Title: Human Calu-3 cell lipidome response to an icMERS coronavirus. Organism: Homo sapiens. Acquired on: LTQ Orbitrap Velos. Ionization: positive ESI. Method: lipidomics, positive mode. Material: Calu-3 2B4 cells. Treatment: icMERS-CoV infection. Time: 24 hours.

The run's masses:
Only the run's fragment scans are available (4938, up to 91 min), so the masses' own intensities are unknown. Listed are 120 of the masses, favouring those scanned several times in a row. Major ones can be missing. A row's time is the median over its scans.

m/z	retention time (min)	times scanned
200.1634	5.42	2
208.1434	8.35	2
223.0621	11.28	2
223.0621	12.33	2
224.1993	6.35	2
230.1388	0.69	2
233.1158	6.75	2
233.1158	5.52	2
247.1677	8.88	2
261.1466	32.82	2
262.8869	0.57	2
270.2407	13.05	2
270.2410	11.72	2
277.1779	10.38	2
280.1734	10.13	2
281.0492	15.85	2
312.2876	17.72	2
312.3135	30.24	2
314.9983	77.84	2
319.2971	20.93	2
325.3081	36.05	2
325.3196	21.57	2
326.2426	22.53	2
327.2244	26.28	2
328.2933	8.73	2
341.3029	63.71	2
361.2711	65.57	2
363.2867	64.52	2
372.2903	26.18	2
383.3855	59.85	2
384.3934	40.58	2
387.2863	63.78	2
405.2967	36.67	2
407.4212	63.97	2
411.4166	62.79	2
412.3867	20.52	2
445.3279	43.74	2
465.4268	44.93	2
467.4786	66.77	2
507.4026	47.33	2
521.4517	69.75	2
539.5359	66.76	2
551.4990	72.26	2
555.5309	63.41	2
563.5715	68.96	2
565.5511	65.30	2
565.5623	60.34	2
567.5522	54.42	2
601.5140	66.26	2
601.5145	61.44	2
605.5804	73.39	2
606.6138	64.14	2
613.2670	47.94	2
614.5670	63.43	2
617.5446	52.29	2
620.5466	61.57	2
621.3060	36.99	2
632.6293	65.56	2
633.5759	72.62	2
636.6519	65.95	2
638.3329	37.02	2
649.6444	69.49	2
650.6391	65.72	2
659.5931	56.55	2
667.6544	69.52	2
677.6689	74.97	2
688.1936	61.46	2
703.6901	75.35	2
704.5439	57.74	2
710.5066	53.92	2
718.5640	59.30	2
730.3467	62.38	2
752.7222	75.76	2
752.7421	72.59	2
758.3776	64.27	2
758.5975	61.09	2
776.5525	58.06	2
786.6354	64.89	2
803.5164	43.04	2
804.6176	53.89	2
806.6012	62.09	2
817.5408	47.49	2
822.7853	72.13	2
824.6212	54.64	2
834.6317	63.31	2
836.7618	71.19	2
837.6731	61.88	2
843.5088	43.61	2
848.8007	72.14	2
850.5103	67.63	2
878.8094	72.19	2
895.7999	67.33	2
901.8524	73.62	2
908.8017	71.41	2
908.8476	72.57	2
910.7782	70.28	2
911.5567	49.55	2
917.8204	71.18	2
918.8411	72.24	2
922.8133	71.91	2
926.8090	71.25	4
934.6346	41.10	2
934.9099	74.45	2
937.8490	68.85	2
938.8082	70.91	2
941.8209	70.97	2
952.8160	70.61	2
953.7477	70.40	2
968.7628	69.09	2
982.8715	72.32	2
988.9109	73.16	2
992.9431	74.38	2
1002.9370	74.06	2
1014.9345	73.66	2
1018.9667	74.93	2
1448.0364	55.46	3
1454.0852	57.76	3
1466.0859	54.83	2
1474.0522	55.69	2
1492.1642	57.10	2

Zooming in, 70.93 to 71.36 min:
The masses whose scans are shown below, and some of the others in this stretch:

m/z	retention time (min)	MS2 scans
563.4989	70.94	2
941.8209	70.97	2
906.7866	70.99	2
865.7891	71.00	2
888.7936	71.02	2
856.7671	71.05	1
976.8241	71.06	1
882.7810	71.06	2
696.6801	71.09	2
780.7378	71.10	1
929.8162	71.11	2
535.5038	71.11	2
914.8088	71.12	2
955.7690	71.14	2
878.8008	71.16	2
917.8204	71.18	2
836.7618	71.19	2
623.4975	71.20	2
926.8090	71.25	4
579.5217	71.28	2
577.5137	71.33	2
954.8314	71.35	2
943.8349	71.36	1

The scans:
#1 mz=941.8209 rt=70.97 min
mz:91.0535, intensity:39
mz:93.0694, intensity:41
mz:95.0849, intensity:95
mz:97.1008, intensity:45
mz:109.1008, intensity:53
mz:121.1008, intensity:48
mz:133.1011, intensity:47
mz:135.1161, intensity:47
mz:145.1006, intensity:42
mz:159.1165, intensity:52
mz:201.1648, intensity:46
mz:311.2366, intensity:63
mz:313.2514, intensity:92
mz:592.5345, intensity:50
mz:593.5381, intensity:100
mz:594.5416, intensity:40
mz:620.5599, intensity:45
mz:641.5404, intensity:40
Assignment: The ion is C59H109N2O6+. This ion alone may not settle the call.
Assigned peaks:
m/z 91.0535 C7H7+
m/z 93.0694 C7H9+
m/z 95.0849 C7H11+
m/z 97.1008 C7H13+
m/z 109.1008 C8H13+
m/z 121.1008 C9H13+
m/z 133.1011 C10H13+
m/z 135.1161 C10H15+
m/z 145.1006 C11H13+
m/z 159.1165 C12H15+
m/z 311.2366 C22H31O+
m/z 313.2514 C22H33O+
m/z 593.5381 C40H69N2O+
m/z 620.5599 C39H74NO4+

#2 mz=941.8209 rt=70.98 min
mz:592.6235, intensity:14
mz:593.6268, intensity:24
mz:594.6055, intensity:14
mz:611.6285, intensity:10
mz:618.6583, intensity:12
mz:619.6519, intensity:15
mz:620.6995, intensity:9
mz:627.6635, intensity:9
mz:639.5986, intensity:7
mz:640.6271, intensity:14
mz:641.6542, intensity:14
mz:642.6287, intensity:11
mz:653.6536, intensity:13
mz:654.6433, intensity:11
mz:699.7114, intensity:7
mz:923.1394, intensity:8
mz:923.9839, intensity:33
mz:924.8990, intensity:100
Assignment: Ion formula probably C59H109N2O6+. This ion alone may not settle the call.

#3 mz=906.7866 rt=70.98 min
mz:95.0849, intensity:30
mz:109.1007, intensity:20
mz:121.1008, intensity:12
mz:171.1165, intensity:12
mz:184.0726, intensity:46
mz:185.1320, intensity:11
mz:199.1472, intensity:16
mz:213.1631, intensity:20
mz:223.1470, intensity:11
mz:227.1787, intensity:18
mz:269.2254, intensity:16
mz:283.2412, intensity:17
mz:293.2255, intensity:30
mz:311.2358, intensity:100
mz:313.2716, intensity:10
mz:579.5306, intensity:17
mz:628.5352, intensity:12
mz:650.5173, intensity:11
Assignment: Fragments with one fitting formula: 171.1165 C13H15+, 121.1008 C9H13+, 109.1007 C8H13+, 95.0849 C7H11+.

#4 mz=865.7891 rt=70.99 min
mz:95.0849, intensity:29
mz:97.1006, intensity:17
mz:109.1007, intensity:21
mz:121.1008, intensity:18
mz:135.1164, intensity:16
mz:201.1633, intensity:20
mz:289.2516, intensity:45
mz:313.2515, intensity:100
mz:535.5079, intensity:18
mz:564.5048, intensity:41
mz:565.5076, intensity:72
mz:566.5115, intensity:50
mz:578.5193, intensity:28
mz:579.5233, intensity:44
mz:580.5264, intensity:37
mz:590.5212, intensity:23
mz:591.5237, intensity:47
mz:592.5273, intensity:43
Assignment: Ion formula probably C53H105N2O6+. This ion alone may not settle the call.
Assigned peaks:
m/z 95.0849 C7H11+
m/z 97.1006 C7H13+
m/z 109.1007 C8H13+
m/z 121.1008 C9H13+
m/z 135.1164 C10H15+
m/z 201.1633 C15H21+
m/z 289.2516 C20H33O+
m/z 313.2515 C22H33O+
m/z 535.5079 C35H67O3+
m/z 566.5115 C35H68NO4+
m/z 580.5264 C36H70NO4+
m/z 592.5273 C37H70NO4+

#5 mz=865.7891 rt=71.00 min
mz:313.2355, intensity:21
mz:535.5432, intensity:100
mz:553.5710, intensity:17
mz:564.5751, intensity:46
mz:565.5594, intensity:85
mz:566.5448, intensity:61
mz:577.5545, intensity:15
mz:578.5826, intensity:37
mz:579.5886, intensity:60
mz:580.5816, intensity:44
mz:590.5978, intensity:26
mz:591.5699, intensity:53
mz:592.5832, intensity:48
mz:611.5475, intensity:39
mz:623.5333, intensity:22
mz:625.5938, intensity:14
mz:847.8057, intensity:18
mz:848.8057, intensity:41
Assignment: The ion is C53H105N2O6+. This ion alone may not settle the call.

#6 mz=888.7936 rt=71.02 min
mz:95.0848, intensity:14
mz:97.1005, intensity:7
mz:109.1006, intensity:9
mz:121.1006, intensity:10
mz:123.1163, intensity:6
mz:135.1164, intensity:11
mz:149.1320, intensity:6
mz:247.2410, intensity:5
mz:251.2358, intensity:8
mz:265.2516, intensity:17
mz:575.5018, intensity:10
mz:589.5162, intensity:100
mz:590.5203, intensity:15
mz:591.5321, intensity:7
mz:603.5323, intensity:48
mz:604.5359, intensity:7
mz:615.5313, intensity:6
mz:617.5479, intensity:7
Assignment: [M+NH4]+ of TG 53:3, C56H102O6 (rule-based lipid annotation).
Assigned peaks:
m/z 95.0848 C7H11+
m/z 97.1005 C7H13+
m/z 109.1006 C8H13+
m/z 121.1006 C9H13+
m/z 123.1163 C9H15+
m/z 135.1164 C10H15+
m/z 149.1320 C11H17+
m/z 247.2410 C18H31+
m/z 251.2358 C17H31O+
m/z 265.2516 C18H33O+
m/z 575.5018 C37H67O4+
m/z 589.5162 C38H69O4+
m/z 591.5321 C38H71O4+
m/z 603.5323 C39H71O4+
m/z 615.5313 C40H71O4+
m/z 617.5479 C40H73O4+

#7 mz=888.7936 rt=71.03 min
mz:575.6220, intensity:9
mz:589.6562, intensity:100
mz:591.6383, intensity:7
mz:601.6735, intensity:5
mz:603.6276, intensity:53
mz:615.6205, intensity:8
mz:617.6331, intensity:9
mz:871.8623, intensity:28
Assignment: The ion is C56H106NO6+. A better scan would help confirm this.

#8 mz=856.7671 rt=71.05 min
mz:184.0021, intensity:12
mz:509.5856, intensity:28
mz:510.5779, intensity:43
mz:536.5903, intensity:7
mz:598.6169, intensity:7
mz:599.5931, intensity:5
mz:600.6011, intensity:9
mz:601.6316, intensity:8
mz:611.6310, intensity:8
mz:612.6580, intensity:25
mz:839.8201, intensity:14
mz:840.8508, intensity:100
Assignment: Ion formula probably C55H102NO5+. A better scan would help confirm this.

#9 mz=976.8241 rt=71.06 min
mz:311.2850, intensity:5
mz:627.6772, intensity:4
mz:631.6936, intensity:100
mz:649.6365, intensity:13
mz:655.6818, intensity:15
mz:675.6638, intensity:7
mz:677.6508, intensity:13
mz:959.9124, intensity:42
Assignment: Ion formula probably C63H110NO6+. A better scan would help confirm this.

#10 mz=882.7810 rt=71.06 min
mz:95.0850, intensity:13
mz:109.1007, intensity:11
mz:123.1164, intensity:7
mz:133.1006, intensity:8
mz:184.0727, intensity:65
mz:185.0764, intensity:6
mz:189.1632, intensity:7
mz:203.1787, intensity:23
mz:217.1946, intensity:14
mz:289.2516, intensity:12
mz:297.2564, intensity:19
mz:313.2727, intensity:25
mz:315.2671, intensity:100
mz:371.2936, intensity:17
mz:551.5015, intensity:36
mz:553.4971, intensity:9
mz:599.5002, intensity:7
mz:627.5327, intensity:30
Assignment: Fragments with one fitting formula: 133.1006 C10H13+, 123.1164 C9H15+, 109.1007 C8H13+, 95.0850 C7H11+.

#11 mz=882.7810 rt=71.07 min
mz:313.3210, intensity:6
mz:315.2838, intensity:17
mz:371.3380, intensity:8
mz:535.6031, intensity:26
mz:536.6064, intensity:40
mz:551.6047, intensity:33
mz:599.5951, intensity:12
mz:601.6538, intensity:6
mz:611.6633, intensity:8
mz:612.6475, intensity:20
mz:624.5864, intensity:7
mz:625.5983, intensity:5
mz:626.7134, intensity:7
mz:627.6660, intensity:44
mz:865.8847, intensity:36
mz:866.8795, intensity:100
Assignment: Ion formula probably C57H104NO5+. A better scan would help confirm this.

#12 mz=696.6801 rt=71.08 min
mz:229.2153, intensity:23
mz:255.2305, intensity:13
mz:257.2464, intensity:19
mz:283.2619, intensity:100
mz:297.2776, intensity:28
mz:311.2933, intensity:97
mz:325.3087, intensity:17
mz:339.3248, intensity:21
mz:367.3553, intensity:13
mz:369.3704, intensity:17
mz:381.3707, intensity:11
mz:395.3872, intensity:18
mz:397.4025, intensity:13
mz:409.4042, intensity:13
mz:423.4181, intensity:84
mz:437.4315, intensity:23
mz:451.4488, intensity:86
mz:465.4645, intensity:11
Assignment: Ion C44H90NO4+, likely [M+NH4]+ of C44H86O4; structure open.
Assigned peaks:
m/z 229.2153 C14H29O2+
m/z 255.2305 C16H31O2+
m/z 257.2464 C16H33O2+
m/z 283.2619 C18H35O2+
m/z 297.2776 C19H37O2+
m/z 311.2933 C20H39O2+
m/z 325.3087 C21H41O2+
m/z 339.3248 C22H43O2+
m/z 367.3553 C24H47O2+
m/z 369.3704 C24H49O2+
m/z 381.3707 C25H49O2+
m/z 395.3872 C26H51O2+
m/z 397.4025 C26H53O2+
m/z 409.4042 C27H53O2+
m/z 423.4181 C28H55O2+
m/z 451.4488 C30H59O2+
m/z 465.4645 C31H61O2+

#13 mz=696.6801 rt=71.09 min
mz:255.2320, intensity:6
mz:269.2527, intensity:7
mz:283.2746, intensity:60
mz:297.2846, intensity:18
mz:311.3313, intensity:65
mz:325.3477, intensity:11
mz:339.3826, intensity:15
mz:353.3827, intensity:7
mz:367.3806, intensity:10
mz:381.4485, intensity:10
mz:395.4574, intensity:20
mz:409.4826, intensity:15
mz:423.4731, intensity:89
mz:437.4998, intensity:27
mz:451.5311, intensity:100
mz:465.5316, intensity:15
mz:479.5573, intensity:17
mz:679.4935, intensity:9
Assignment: The ion is C44H90NO4+. A better scan would help confirm this.

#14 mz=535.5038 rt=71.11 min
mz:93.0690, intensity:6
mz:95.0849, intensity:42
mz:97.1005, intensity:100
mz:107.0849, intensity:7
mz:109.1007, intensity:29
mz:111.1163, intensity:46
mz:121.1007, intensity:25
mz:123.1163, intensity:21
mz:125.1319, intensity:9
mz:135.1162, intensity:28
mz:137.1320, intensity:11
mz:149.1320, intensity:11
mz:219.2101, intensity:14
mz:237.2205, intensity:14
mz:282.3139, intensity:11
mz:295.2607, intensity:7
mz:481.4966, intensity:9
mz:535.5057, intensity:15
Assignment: Ion formula probably C35H67O3+.
Assigned peaks:
m/z 93.0690 C7H9+
m/z 95.0849 C7H11+
m/z 97.1005 C7H13+
m/z 107.0849 C8H11+
m/z 109.1007 C8H13+
m/z 111.1163 C8H15+
m/z 121.1007 C9H13+
m/z 123.1163 C9H15+
m/z 125.1319 C9H17+
m/z 135.1162 C10H15+
m/z 137.1320 C10H17+
m/z 149.1320 C11H17+
m/z 219.2101 C16H27+
m/z 237.2205 C16H29O+
m/z 481.4966 C32H65O2+
m/z 535.5057 C35H67O3+ precursor

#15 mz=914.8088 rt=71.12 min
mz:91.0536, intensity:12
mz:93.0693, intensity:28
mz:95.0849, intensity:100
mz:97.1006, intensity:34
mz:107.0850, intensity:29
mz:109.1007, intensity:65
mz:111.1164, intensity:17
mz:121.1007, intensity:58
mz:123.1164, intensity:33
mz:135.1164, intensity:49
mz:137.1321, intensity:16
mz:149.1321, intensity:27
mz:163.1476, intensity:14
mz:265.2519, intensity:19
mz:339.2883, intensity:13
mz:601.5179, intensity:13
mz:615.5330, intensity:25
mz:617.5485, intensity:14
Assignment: Lipid: TG 55:4 (C58H104O6, [M+NH4]+).
Assigned peaks:
m/z 91.0536 C7H7+
m/z 93.0693 C7H9+
m/z 95.0849 C7H11+
m/z 97.1006 C7H13+
m/z 107.0850 C8H11+
m/z 109.1007 C8H13+
m/z 111.1164 C8H15+
m/z 121.1007 C9H13+
m/z 123.1164 C9H15+
m/z 135.1164 C10H15+
m/z 137.1321 C10H17+
m/z 149.1321 C11H17+
m/z 163.1476 C12H19+
m/z 265.2519 C18H33O+
m/z 339.2883 C21H39O3+
m/z 601.5179 C39H69O4+
m/z 615.5330 C40H71O4+
m/z 617.5485 C40H73O4+

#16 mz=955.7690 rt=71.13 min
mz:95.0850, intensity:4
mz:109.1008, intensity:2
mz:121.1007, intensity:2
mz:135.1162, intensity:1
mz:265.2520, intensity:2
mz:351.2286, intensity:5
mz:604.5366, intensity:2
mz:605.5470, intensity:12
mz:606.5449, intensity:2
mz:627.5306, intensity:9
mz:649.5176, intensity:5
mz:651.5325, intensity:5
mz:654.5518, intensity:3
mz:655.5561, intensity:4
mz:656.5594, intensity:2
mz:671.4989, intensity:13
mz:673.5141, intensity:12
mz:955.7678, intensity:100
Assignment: Ion formula probably C61H104NaO6+.
Assigned peaks:
m/z 95.0850 C7H11+
m/z 109.1008 C8H13+
m/z 121.1007 C9H13+
m/z 135.1162 C10H15+
m/z 265.2520 C18H33O+
m/z 351.2286 C22H32NaO2+
m/z 649.5176 C43H69O4+
m/z 654.5518 C41H75NaO4+•
m/z 671.4989 C43H68NaO4+
m/z 955.7678 C61H104NaO6+ precursor

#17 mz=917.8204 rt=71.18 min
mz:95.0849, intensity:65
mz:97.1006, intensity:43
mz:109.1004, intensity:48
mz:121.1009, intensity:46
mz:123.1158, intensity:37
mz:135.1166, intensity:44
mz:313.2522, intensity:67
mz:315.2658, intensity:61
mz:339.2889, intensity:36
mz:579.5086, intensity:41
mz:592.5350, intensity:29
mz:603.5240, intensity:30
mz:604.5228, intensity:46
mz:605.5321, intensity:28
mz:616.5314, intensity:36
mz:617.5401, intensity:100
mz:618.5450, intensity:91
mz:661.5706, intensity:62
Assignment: Ion formula probably C57H109N2O6+. A better scan would help confirm this.
Assigned peaks:
m/z 95.0849 C7H11+
m/z 97.1006 C7H13+
m/z 109.1004 C8H13+
m/z 121.1009 C9H13+
m/z 123.1158 C9H15+
m/z 135.1166 C10H15+
m/z 313.2522 C22H33O+
m/z 315.2658 C22H35O+
m/z 339.2889 C21H39O3+
m/z 579.5086 C35H67N2O4+
m/z 618.5450 C39H72NO4+
Candidates for C57H105NO6 [M+NH4]+, with the chance of each:
0.16 [3-amino-2,3-di(octadec-9-enoyloxy)propyl] octadec-9-enoate, CCCCCCCCC=CCCCCCCCC(=O)OCC(OC(=O)CCCCCCCC=CCCCCCCCC)C(N)OC(=O)CCCCCCCC=CCCCCCCCC
0.84 none of these

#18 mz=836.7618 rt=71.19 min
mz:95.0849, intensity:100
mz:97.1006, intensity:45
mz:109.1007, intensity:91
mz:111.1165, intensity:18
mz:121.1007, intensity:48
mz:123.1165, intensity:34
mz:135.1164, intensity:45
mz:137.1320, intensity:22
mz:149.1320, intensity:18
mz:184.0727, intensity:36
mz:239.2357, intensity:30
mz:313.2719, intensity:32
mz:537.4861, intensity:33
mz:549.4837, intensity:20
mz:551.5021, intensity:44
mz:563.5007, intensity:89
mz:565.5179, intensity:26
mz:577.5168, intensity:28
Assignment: triacylglycerol; TG 49:1; C52H98O6; [M+NH4]+. Only the total of carbons and double bonds is known.
Assigned peaks:
m/z 95.0849 C7H11+
m/z 97.1006 C7H13+
m/z 109.1007 C8H13+
m/z 111.1165 C8H15+
m/z 121.1007 C9H13+
m/z 123.1165 C9H15+
m/z 135.1164 C10H15+
m/z 137.1320 C10H17+
m/z 149.1320 C11H17+
m/z 239.2357 C16H31O+
m/z 313.2719 C19H37O3+
m/z 537.4861 C34H65O4+
m/z 549.4837 C35H65O4+
m/z 551.5021 C35H67O4+
m/z 563.5007 C36H67O4+
m/z 565.5179 C36H69O4+
m/z 577.5168 C37H69O4+

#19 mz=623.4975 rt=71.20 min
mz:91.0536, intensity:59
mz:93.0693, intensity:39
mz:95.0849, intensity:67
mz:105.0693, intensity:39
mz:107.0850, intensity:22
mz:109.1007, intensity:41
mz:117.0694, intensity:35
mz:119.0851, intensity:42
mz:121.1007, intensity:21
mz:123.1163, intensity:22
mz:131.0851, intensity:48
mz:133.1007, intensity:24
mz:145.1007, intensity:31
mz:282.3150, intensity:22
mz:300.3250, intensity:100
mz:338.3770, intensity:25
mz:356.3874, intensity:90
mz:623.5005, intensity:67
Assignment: The ion is C41H67O4+. Likely class: Glycerolipids.
Assigned peaks:
m/z 91.0536 C7H7+
m/z 93.0693 C7H9+
m/z 95.0849 C7H11+
m/z 105.0693 C8H9+
m/z 107.0850 C8H11+
m/z 109.1007 C8H13+
m/z 117.0694 C9H9+
m/z 119.0851 C9H11+
m/z 121.1007 C9H13+
m/z 123.1163 C9H15+
m/z 131.0851 C10H11+
m/z 133.1007 C10H13+
m/z 145.1007 C11H13+
m/z 623.5005 C41H67O4+ precursor

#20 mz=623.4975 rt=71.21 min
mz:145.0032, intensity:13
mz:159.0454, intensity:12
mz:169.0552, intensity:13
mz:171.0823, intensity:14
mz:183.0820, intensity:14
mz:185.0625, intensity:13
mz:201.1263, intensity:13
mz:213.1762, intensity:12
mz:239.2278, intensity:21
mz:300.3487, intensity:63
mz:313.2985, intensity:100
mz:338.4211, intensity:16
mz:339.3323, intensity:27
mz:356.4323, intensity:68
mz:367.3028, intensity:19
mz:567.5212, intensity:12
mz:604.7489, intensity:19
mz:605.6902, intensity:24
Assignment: The ion is C41H67O4+. A better scan would help confirm this.

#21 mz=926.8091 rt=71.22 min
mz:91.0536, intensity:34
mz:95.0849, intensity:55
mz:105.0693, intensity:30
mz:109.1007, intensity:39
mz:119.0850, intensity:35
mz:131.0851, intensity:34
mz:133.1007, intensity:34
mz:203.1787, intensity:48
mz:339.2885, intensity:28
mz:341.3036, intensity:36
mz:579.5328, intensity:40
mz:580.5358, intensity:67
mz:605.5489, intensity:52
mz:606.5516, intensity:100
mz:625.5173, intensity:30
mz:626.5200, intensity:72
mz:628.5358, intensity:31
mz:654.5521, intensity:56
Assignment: Lipid: TG 56:5 (C59H104O6, [M+NH4]+).
Assigned peaks:
m/z 91.0536 C7H7+
m/z 95.0849 C7H11+
m/z 105.0693 C8H9+
m/z 109.1007 C8H13+
m/z 119.0850 C9H11+
m/z 131.0851 C10H11+
m/z 133.1007 C10H13+
m/z 203.1787 C15H23+
m/z 339.2885 C21H39O3+
m/z 341.3036 C21H41O3+
m/z 579.5328 C37H71O4+
m/z 605.5489 C39H73O4+
m/z 625.5173 C41H69O4+

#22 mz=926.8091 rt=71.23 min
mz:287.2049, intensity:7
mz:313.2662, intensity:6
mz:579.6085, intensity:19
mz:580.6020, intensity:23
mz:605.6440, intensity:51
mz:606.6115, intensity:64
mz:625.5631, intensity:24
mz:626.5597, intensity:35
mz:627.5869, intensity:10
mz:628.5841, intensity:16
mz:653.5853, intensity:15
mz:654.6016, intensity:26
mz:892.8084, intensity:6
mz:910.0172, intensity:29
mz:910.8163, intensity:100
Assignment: Ion formula probably C59H108NO6+.

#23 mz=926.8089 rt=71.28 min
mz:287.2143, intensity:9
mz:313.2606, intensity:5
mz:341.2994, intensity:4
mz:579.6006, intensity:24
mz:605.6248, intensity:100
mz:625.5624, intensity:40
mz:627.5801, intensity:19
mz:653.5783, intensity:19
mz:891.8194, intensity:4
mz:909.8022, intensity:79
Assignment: Ion formula probably C59H108NO6+.

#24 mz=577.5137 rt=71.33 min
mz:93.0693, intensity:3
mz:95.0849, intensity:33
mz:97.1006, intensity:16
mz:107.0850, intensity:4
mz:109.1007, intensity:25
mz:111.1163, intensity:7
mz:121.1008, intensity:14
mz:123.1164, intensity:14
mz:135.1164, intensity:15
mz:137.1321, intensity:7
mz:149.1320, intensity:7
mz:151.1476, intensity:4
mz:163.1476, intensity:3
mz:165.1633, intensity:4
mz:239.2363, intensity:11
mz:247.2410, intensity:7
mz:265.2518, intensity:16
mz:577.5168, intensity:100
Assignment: The ion is C37H69O4+. Likely class: Glycerolipids.
Assigned peaks:
m/z 93.0693 C7H9+
m/z 95.0849 C7H11+
m/z 97.1006 C7H13+
m/z 107.0850 C8H11+
m/z 109.1007 C8H13+
m/z 111.1163 C8H15+
m/z 121.1008 C9H13+
m/z 123.1164 C9H15+
m/z 135.1164 C10H15+
m/z 137.1321 C10H17+
m/z 149.1320 C11H17+
m/z 151.1476 C11H19+
m/z 163.1476 C12H19+
m/z 165.1633 C12H21+
m/z 239.2363 C16H31O+
m/z 247.2410 C18H31+
m/z 265.2518 C18H33O+
m/z 577.5168 C37H69O4+ precursor

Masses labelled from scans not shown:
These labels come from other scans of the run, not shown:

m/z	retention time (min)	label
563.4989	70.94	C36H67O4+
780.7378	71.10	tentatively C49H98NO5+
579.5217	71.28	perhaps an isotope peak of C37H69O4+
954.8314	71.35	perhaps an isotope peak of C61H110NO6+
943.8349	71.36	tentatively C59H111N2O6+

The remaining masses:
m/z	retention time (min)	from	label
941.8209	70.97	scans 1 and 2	probably C59H109N2O6+
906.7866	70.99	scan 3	unknown
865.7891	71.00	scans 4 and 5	tentatively C53H105N2O6+
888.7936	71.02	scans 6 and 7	TG 53:3, C56H102O6 [M+NH4]+
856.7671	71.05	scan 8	tentatively C55H102NO5+
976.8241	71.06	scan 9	tentatively C63H110NO6+
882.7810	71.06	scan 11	tentatively C57H104NO5+
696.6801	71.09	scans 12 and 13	probably C44H86O4 [M+NH4]+
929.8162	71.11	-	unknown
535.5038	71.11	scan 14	tentatively C35H67O3+
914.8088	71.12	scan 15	TG 55:4, C58H104O6 [M+NH4]+
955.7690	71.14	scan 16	tentatively C61H104NaO6+
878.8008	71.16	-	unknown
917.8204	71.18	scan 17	tentatively C57H109N2O6+
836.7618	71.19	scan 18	TG 49:1, C52H98O6 [M+NH4]+
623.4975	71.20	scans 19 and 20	C41H67O4+
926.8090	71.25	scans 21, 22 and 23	TG 56:5, C59H104O6 [M+NH4]+
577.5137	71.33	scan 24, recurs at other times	C37H69O4+ (perhaps background, or a peak's tail)